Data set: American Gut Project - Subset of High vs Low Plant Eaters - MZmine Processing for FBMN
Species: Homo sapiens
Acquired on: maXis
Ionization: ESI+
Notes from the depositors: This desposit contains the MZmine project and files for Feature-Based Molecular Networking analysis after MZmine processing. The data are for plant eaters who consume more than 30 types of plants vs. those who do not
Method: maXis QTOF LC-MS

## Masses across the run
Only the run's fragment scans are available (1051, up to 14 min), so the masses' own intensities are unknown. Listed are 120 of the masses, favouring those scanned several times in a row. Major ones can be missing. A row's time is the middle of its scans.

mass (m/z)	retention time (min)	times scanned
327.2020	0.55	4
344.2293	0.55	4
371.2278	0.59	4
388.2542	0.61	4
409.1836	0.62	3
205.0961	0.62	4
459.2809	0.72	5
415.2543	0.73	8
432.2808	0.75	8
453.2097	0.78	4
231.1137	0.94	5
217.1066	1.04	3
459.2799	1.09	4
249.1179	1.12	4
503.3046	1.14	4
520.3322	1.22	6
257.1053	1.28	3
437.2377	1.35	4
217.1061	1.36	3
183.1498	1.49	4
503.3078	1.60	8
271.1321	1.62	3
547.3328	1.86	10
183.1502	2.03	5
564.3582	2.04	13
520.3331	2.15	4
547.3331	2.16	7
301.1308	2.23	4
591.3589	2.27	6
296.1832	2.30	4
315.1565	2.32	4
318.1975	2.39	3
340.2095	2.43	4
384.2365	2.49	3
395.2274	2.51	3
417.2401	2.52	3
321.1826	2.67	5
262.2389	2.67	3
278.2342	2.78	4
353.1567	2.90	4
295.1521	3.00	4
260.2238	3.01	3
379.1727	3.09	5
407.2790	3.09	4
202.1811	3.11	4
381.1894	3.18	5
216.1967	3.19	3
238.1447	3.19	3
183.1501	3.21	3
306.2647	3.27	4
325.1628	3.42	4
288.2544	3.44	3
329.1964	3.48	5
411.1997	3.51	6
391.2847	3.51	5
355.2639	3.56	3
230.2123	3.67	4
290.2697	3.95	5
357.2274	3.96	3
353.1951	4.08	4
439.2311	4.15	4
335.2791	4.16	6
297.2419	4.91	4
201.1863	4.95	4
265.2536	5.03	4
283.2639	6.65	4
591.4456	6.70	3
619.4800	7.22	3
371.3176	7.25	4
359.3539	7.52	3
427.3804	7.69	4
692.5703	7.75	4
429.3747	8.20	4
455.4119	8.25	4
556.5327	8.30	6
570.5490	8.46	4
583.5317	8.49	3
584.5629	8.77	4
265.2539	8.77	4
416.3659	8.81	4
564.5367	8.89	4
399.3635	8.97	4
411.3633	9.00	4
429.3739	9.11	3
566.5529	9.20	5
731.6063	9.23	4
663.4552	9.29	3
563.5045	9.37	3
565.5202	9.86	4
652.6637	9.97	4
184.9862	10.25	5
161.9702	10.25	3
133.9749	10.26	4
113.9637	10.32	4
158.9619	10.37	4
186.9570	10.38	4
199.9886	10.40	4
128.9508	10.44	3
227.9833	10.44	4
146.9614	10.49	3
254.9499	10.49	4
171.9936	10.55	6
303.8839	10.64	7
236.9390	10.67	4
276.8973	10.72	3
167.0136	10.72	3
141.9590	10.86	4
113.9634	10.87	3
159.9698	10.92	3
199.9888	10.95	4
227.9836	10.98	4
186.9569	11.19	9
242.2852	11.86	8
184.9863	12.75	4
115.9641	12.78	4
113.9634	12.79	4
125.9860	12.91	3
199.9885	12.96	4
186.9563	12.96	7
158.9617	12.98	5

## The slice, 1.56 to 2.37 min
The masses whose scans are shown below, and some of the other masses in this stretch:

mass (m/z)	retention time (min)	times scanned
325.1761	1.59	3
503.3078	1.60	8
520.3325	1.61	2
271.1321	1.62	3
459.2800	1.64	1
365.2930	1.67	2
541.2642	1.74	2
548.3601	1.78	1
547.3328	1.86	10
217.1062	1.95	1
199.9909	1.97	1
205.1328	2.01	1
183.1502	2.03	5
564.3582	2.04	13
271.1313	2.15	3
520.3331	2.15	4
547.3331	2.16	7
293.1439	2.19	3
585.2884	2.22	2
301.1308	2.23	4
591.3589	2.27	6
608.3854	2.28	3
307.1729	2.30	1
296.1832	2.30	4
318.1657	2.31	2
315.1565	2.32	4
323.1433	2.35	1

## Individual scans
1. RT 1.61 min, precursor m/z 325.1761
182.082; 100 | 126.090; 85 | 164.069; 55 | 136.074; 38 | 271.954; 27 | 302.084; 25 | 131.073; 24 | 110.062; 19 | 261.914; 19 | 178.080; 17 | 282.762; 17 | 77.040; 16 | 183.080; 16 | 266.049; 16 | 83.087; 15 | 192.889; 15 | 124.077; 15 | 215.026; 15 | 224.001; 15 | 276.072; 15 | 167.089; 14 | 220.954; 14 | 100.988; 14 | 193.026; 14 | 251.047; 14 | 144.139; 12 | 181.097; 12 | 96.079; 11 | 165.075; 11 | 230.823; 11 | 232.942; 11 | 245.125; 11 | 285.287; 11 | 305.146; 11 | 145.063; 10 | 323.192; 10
Best ion formula, uncertain: C16H25N2O5+. This spectrum alone may not be enough to confirm it. Estimated probability 0.69.
Fragment ions:
183.080 C13H11O+
182.082 C9H12NO3+
181.097 C9H13N2O2+
144.139 C8H18NO+
126.090 C7H12NO+
124.077 C7H10NO+
100.988 C3HO4+
96.079 C6H10N+
83.087 C6H11+
77.040 C6H5+

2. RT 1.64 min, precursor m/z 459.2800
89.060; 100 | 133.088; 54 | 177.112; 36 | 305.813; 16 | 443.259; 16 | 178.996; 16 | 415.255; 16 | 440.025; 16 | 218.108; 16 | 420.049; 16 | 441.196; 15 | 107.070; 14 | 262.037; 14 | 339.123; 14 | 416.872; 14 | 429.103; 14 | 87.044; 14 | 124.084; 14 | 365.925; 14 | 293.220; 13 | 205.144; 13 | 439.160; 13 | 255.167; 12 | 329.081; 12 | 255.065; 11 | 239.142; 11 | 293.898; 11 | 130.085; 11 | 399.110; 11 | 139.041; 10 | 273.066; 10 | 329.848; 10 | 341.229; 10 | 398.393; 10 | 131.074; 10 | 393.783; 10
[M+H]+ of C20H42O11; best candidate, uncertain: decaethylene glycol, OCCOCCOCCOCCOCCOCCOCCOCCOCCOCCO.

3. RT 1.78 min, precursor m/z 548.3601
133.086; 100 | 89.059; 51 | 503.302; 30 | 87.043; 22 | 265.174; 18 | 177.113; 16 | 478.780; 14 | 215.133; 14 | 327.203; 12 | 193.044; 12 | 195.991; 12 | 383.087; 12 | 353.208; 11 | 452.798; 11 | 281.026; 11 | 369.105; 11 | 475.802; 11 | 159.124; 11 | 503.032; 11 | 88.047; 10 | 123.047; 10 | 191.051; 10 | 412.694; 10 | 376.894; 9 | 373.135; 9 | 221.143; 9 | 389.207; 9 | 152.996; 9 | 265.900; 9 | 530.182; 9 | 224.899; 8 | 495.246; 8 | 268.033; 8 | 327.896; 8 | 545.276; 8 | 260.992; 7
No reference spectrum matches. No confident formula. Neutral losses: C2H7N to 503.302. Low-mass fragments fit 89.059 C4H9O2+, 87.043 C4H7O2+.

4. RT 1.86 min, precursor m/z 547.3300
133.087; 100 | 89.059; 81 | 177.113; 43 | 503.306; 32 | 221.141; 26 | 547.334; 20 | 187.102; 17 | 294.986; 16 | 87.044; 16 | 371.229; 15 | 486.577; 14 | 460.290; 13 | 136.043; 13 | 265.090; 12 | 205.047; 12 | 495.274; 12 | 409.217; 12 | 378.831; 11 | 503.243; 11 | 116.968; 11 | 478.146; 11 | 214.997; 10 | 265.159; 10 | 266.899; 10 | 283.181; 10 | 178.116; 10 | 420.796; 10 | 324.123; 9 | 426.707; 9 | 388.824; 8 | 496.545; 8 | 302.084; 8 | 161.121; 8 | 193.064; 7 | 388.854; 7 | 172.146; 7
[M+H]+ of C24H50O13, probably dodecaethylene glycol, OCCOCCOCCOCCOCCOCCOCCOCCOCCOCCOCCOCCO. Estimated probability 0.82.
Fragment ions:
547.334 C24H51O13+ (precursor)
503.306 C22H47O12+
371.229 C16H35O9+ (*OCCOCCOCCOCCOCCOCCOCCOCCO)
265.159 C19H21O+
265.090 C10H17O8+
193.064 C14H9O+
177.113 C8H17O4+ (*CCOCCOCCOCCO)
133.087 C6H13O3+ (*CCOCCOCCO)
89.059 C4H9O2+ (*CCOCCO)
87.044 C4H7O2+
Chance of each structure for C24H50O13 [M+H]+:
82% dodecaethylene glycol, OCCOCCOCCOCCOCCOCCOCCOCCOCCOCCOCCOCCO
18% none of these

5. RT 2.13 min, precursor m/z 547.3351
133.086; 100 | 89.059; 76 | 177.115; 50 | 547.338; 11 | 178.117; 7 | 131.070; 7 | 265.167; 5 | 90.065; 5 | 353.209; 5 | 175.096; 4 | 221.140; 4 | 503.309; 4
[M+H]+ of C24H50O13; best candidate, uncertain: dodecaethylene glycol, OCCOCCOCCOCCOCCOCCOCCOCCOCCOCCOCCOCCO. Estimated probability 0.69. Likely class: Organooxygen compounds.
Fragment ions:
547.338 C24H51O13+ (precursor)
503.309 C22H47O12+
221.140 C10H21O5+
175.096 C8H15O4+
133.086 C6H13O3+
131.070 C6H11O3+
89.059 C4H9O2+
Chance of each structure for C24H50O13 [M+H]+:
69% dodecaethylene glycol, OCCOCCOCCOCCOCCOCCOCCOCCOCCOCCOCCOCCO
31% none of these

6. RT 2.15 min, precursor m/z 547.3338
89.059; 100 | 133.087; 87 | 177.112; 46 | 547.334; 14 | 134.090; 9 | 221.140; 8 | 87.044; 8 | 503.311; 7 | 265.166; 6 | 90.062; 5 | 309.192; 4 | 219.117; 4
[M+H]+ of C24H50O13; best candidate, uncertain: dodecaethylene glycol, OCCOCCOCCOCCOCCOCCOCCOCCOCCOCCOCCOCCO. Estimated probability 0.70. Likely class: Organooxygen compounds.
Fragment ions:
547.334 C24H51O13+ (precursor)
503.311 C22H47O12+
309.192 C14H29O7+
265.166 C12H25O6+
221.140 C10H21O5+
219.117 C17H15+
177.112 C8H17O4+
133.087 C6H13O3+
89.059 C4H9O2+
87.044 C4H7O2+
Chance of each structure for C24H50O13 [M+H]+:
70% dodecaethylene glycol, OCCOCCOCCOCCOCCOCCOCCOCCOCCOCCOCCOCCO
30% none of these

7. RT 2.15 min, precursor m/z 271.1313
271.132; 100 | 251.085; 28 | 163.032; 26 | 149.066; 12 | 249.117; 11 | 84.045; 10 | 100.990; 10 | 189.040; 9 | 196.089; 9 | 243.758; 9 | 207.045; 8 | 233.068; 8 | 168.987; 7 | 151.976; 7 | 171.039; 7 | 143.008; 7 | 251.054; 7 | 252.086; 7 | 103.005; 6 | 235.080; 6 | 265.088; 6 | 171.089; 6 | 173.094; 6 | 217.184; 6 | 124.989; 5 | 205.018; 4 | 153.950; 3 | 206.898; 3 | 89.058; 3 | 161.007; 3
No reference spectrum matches. No confident formula. Low-mass fragments fit 89.058 C4H9O2+, 84.045 C4H6NO+.

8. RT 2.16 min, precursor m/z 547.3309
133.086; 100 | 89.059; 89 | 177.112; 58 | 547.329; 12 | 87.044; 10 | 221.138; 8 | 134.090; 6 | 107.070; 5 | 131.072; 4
[M+H]+ of C24H50O13, probably dodecaethylene glycol, OCCOCCOCCOCCOCCOCCOCCOCCOCCOCCOCCOCCO. Estimated probability 0.71.
Fragment ions:
547.329 C24H51O13+ (precursor)
221.138 C10H21O5+ (*CCOCCOCCOCCOCCO)
177.112 C8H17O4+ (*CCOCCOCCOCCO)
133.086 C6H13O3+ (*CCOCCOCCO)
107.070 C4H11O3+ (*OCCOCCO)
89.059 C4H9O2+ (*CCOCCO)
87.044 C4H7O2+
Chance of each structure for C24H50O13 [M+H]+:
71% dodecaethylene glycol, OCCOCCOCCOCCOCCOCCOCCOCCOCCOCCOCCOCCO
29% none of these

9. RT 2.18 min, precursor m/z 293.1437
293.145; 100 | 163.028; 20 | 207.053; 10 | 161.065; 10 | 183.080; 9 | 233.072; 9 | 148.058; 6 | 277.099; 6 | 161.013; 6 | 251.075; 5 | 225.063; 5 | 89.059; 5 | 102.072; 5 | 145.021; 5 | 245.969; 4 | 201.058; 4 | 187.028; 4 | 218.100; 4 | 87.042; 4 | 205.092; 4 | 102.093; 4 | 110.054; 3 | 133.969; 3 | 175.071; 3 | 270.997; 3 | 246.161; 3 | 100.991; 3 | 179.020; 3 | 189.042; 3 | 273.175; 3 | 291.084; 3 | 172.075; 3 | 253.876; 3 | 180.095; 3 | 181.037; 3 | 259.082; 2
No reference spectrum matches. No confident formula. Low-mass fragments fit 102.093 C5H12NO+, 89.059 C4H9O2+.

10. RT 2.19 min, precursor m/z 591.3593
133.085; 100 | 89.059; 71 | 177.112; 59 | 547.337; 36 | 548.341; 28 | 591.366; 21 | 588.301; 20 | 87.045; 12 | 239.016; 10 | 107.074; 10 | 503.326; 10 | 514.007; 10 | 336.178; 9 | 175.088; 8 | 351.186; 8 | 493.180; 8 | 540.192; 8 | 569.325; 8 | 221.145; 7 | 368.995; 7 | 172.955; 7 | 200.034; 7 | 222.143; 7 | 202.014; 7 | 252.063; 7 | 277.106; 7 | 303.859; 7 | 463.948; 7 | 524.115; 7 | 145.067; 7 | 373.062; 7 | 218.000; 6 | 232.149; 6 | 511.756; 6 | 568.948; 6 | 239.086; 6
[M+H]+ of C26H54O14, probably HO-PEG13-OH, OCCOCCOCCOCCOCCOCCOCCOCCOCCOCCOCCOCCOCCO. Estimated probability 0.85. Likely class: Organooxygen compounds.
Fragment ions:
591.366 C26H55O14+ (precursor)
547.337 C24H51O13+
277.106 C15H17O5+
239.086 C19H11+
177.112 C8H17O4+ (*CCOCCOCCOCCO)
133.085 C6H13O3+ (*CCOCCOCCO)
89.059 C4H9O2+ (*CCOCCO)
87.045 C4H7O2+
Chance of each structure for C26H54O14 [M+H]+:
85% HO-PEG13-OH, OCCOCCOCCOCCOCCOCCOCCOCCOCCOCCOCCOCCOCCO
15% none of these

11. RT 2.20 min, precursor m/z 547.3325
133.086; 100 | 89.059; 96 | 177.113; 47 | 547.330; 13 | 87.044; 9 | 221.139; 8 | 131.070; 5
[M+H]+ of C24H50O13, probably dodecaethylene glycol, OCCOCCOCCOCCOCCOCCOCCOCCOCCOCCOCCOCCO. Estimated probability 0.71. Likely class: Organooxygen compounds.
Fragment ions:
547.330 C24H51O13+ (precursor)
221.139 C10H21O5+ (*CCOCCOCCOCCOCCO)
177.113 C8H17O4+ (*CCOCCOCCOCCO)
133.086 C6H13O3+ (*CCOCCOCCO)
131.070 C6H11O3+
89.059 C4H9O2+ (*CCOCCO)
87.044 C4H7O2+
Chance of each structure for C24H50O13 [M+H]+:
71% dodecaethylene glycol, OCCOCCOCCOCCOCCOCCOCCOCCOCCOCCOCCOCCO
29% none of these

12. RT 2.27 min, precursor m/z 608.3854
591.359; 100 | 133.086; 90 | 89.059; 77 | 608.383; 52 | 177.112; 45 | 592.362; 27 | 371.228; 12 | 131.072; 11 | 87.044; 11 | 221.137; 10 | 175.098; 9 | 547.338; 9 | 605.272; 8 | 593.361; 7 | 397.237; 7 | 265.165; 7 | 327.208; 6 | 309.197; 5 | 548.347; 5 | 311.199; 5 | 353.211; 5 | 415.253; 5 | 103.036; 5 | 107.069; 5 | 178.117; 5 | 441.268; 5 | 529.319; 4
Comes out with scan 10, and together they fit one molecule, C26H54O14, as [M+H]+ there and [M+NH4]+ here. [M+NH4]+ of C26H54O14, probably HO-PEG13-OH, OCCOCCOCCOCCOCCOCCOCCOCCOCCOCCOCCOCCOCCO. Estimated probability 0.85. Likely class: Organooxygen compounds.
Fragment ions:
608.383 C26H58NO14+ (precursor)
591.359 C26H55O14+
547.338 C24H51O13+ (*OCCOCCOCCOCCOCCOCCOCCOCCOCCOCCOCCOCCO)
529.319 C24H49O12+ (*CCOCCOCCOCCOCCOCCOCCOCCOCCOCCOCCOCCO)
415.253 C18H39O10+ (*OCCOCCOCCOCCOCCOCCOCCOCCOCCO)
371.228 C16H35O9+ (*OCCOCCOCCOCCOCCOCCOCCOCCO)
311.199 C21H27O2+
265.165 C12H25O6+ (*CCOCCOCCOCCOCCOCCO)
221.137 C10H21O5+ (*CCOCCOCCOCCOCCO)
177.112 C8H17O4+ (*CCOCCOCCOCCO)
175.098 C8H15O4+
133.086 C6H13O3+ (*CCOCCOCCO)
131.072 C6H11O3+
107.069 C4H11O3+ (*OCCOCCO)
89.059 C4H9O2+ (*CCOCCO)
87.044 C4H7O2+
Chance of each structure for C26H54O14 [M+NH4]+:
85% HO-PEG13-OH, OCCOCCOCCOCCOCCOCCOCCOCCOCCOCCOCCOCCOCCO
15% none of these

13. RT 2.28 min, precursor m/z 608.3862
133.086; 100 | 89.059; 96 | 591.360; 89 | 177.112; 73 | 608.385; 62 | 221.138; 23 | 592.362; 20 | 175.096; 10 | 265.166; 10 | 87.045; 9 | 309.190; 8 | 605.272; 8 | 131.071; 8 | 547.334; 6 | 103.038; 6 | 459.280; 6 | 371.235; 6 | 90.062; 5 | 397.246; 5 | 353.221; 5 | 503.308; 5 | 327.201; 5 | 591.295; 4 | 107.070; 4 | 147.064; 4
Comes out with scan 10, and together they fit one molecule, C26H54O14, as [M+H]+ there and [M+NH4]+ here. [M+NH4]+ of C26H54O14, probably HO-PEG13-OH, OCCOCCOCCOCCOCCOCCOCCOCCOCCOCCOCCOCCOCCO. Estimated probability 0.86. Likely class: Organooxygen compounds.
Fragment ions:
608.385 C26H58NO14+ (precursor)
591.360 C26H55O14+
547.334 C24H51O13+ (*OCCOCCOCCOCCOCCOCCOCCOCCOCCOCCOCCOCCO)
503.308 C22H47O12+ (*OCCOCCOCCOCCOCCOCCOCCOCCOCCOCCOCCO)
459.280 C20H43O11+ (*OCCOCCOCCOCCOCCOCCOCCOCCOCCOCCO)
327.201 C14H31O8+ (*OCCOCCOCCOCCOCCOCCOCCO)
309.190 C14H29O7+ (*CCOCCOCCOCCOCCOCCOCCO)
265.166 C12H25O6+ (*CCOCCOCCOCCOCCOCCO)
221.138 C10H21O5+ (*CCOCCOCCOCCOCCO)
177.112 C8H17O4+ (*CCOCCOCCOCCO)
175.096 C8H15O4+
147.064 C6H11O4+
133.086 C6H13O3+ (*CCOCCOCCO)
131.071 C6H11O3+
107.070 C4H11O3+ (*OCCOCCO)
103.038 C4H7O3+
89.059 C4H9O2+ (*CCOCCO)
87.045 C4H7O2+
Chance of each structure for C26H54O14 [M+NH4]+:
86% HO-PEG13-OH, OCCOCCOCCOCCOCCOCCOCCOCCOCCOCCOCCOCCOCCO
14% none of these

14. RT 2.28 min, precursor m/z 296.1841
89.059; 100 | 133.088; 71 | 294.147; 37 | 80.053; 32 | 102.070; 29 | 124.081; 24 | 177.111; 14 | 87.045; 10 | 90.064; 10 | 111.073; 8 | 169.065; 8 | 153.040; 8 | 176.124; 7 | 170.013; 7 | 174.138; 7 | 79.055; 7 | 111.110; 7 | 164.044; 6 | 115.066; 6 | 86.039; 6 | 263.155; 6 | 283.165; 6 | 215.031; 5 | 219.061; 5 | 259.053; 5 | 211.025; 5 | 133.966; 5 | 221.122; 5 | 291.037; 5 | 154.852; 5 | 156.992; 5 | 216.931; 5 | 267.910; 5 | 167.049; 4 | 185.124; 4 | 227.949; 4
Best ion formula, uncertain: C16H26NO4+. A better scan would help confirm this. Estimated probability 0.58.
Fragment ions:
87.045 C4H7O2+
79.055 C6H7+

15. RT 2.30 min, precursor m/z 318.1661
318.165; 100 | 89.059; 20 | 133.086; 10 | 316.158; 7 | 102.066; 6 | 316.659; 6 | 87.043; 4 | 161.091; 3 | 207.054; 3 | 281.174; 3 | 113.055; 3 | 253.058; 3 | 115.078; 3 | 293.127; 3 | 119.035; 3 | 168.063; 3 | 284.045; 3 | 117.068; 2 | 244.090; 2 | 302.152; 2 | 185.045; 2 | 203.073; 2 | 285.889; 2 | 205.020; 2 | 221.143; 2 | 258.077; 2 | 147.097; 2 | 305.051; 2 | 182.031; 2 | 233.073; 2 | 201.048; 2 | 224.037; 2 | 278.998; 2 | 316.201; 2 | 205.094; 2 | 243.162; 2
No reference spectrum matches. No confident formula. Low-mass fragments fit 161.091 C6H13N2O3+, 89.059 C4H9O2+, 87.043 C4H7O2+.

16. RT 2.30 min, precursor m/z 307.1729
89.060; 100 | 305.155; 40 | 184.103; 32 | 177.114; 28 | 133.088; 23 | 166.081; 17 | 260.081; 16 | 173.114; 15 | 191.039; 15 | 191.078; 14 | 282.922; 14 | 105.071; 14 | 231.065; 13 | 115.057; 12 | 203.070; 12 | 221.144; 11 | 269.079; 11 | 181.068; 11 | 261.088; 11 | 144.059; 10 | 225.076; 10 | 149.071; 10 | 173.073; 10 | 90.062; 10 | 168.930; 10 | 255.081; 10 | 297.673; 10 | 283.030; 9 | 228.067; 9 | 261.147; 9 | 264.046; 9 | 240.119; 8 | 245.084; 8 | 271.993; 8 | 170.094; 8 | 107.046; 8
Best ion formula, uncertain: C14H27O7+. A better scan would help confirm this. Much of the strong signal is not assigned to this ion.

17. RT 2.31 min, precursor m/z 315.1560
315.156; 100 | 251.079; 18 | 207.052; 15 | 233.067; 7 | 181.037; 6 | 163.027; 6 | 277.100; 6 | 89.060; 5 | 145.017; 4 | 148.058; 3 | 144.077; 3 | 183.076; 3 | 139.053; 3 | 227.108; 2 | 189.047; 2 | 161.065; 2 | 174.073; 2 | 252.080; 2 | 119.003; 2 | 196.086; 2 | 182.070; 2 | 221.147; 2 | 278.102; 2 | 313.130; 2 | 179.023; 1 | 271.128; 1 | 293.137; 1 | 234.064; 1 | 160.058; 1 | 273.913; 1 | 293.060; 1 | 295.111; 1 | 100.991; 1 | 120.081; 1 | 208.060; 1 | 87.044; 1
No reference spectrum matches. Candidate ion formulas, none certain: C14H23N2O6+ 0.09. Low-mass fragments fit 89.060 C4H9O2+, 87.044 C4H7O2+.

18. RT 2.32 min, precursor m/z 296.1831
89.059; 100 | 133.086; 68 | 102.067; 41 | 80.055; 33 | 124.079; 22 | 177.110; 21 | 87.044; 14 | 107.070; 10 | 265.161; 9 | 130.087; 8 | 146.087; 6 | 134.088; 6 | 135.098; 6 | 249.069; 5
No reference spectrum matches. No confident formula. Low-mass fragments fit 107.070 C4H11O3+, 89.059 C4H9O2+, 87.044 C4H7O2+.

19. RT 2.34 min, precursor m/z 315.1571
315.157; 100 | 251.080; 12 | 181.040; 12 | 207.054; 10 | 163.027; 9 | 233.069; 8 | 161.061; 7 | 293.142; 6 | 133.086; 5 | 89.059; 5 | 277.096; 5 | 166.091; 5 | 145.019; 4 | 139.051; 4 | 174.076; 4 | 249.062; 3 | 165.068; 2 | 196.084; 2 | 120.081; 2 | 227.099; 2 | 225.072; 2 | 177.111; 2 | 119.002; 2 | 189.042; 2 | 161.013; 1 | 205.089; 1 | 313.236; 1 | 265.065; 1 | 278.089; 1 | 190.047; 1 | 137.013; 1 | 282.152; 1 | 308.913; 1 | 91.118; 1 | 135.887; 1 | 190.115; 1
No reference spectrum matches. No confident formula. Low-mass fragments fit 120.081 C8H10N+, 89.059 C4H9O2+.

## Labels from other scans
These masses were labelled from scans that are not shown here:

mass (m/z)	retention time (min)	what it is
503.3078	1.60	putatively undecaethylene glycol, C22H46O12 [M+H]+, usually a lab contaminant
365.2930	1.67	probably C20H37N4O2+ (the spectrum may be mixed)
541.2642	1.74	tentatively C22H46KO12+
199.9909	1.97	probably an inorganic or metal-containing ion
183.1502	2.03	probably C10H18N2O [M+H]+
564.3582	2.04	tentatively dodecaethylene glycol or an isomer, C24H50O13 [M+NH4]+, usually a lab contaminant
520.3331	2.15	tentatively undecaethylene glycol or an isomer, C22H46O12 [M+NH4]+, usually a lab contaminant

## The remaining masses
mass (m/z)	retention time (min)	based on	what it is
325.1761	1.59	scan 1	tentatively C16H25N2O5+
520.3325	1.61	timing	probably [M+NH4]+ of the molecule that gives 503.3078 (putatively undecaethylene glycol), usually a lab contaminant
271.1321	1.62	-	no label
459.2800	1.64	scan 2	tentatively decaethylene glycol, C20H42O11 [M+H]+, usually a lab contaminant
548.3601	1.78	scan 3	no label
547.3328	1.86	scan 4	likely dodecaethylene glycol, C24H50O13 [M+H]+, usually a lab contaminant
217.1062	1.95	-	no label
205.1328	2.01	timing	probably [M+Na]+ of the molecule that gives 183.1502 (C10H18N2O)
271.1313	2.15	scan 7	no label
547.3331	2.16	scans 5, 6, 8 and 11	likely dodecaethylene glycol, C24H50O13 [M+H]+, usually a lab contaminant
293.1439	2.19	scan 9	no label
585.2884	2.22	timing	probably [M+K]+ of the molecule that gives 547.3331 (likely dodecaethylene glycol), usually a lab contaminant
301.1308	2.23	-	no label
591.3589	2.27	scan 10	likely HO-PEG13-OH, C26H54O14 [M+H]+, usually a lab contaminant
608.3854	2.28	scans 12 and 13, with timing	probably [M+NH4]+ of the molecule that gives 591.3589 (likely HO-PEG13-OH), usually a lab contaminant
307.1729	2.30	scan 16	tentatively C14H27O7+ (the spectrum may be mixed), in a PEG-type series, so probably a contaminant
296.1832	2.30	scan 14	tentatively C16H26NO4+, in a PEG-type series, so probably a contaminant
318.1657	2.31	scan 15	no label
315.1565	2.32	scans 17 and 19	no label
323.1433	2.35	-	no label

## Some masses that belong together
- At 1.60 min, 2 masses probably come from one molecule, putatively undecaethylene glycol (C22H46O12), usually a lab contaminant: 503.3078 [M+H]+ and 520.3325 [M+NH4]+.
- At 2.03 min, 2 masses probably come from one molecule, C10H18N2O: 183.1502 [M+H]+ and 205.1328 [M+Na]+.
- At 2.16 min, 2 masses probably come from one molecule, likely dodecaethylene glycol (C24H50O13), usually a lab contaminant: 547.3331 [M+H]+ and 585.2884 [M+K]+.
- At 2.27 min, 2 masses probably come from one molecule, likely HO-PEG13-OH (C26H54O14), usually a lab contaminant: 591.3589 [M+H]+ and 608.3854 [M+NH4]+.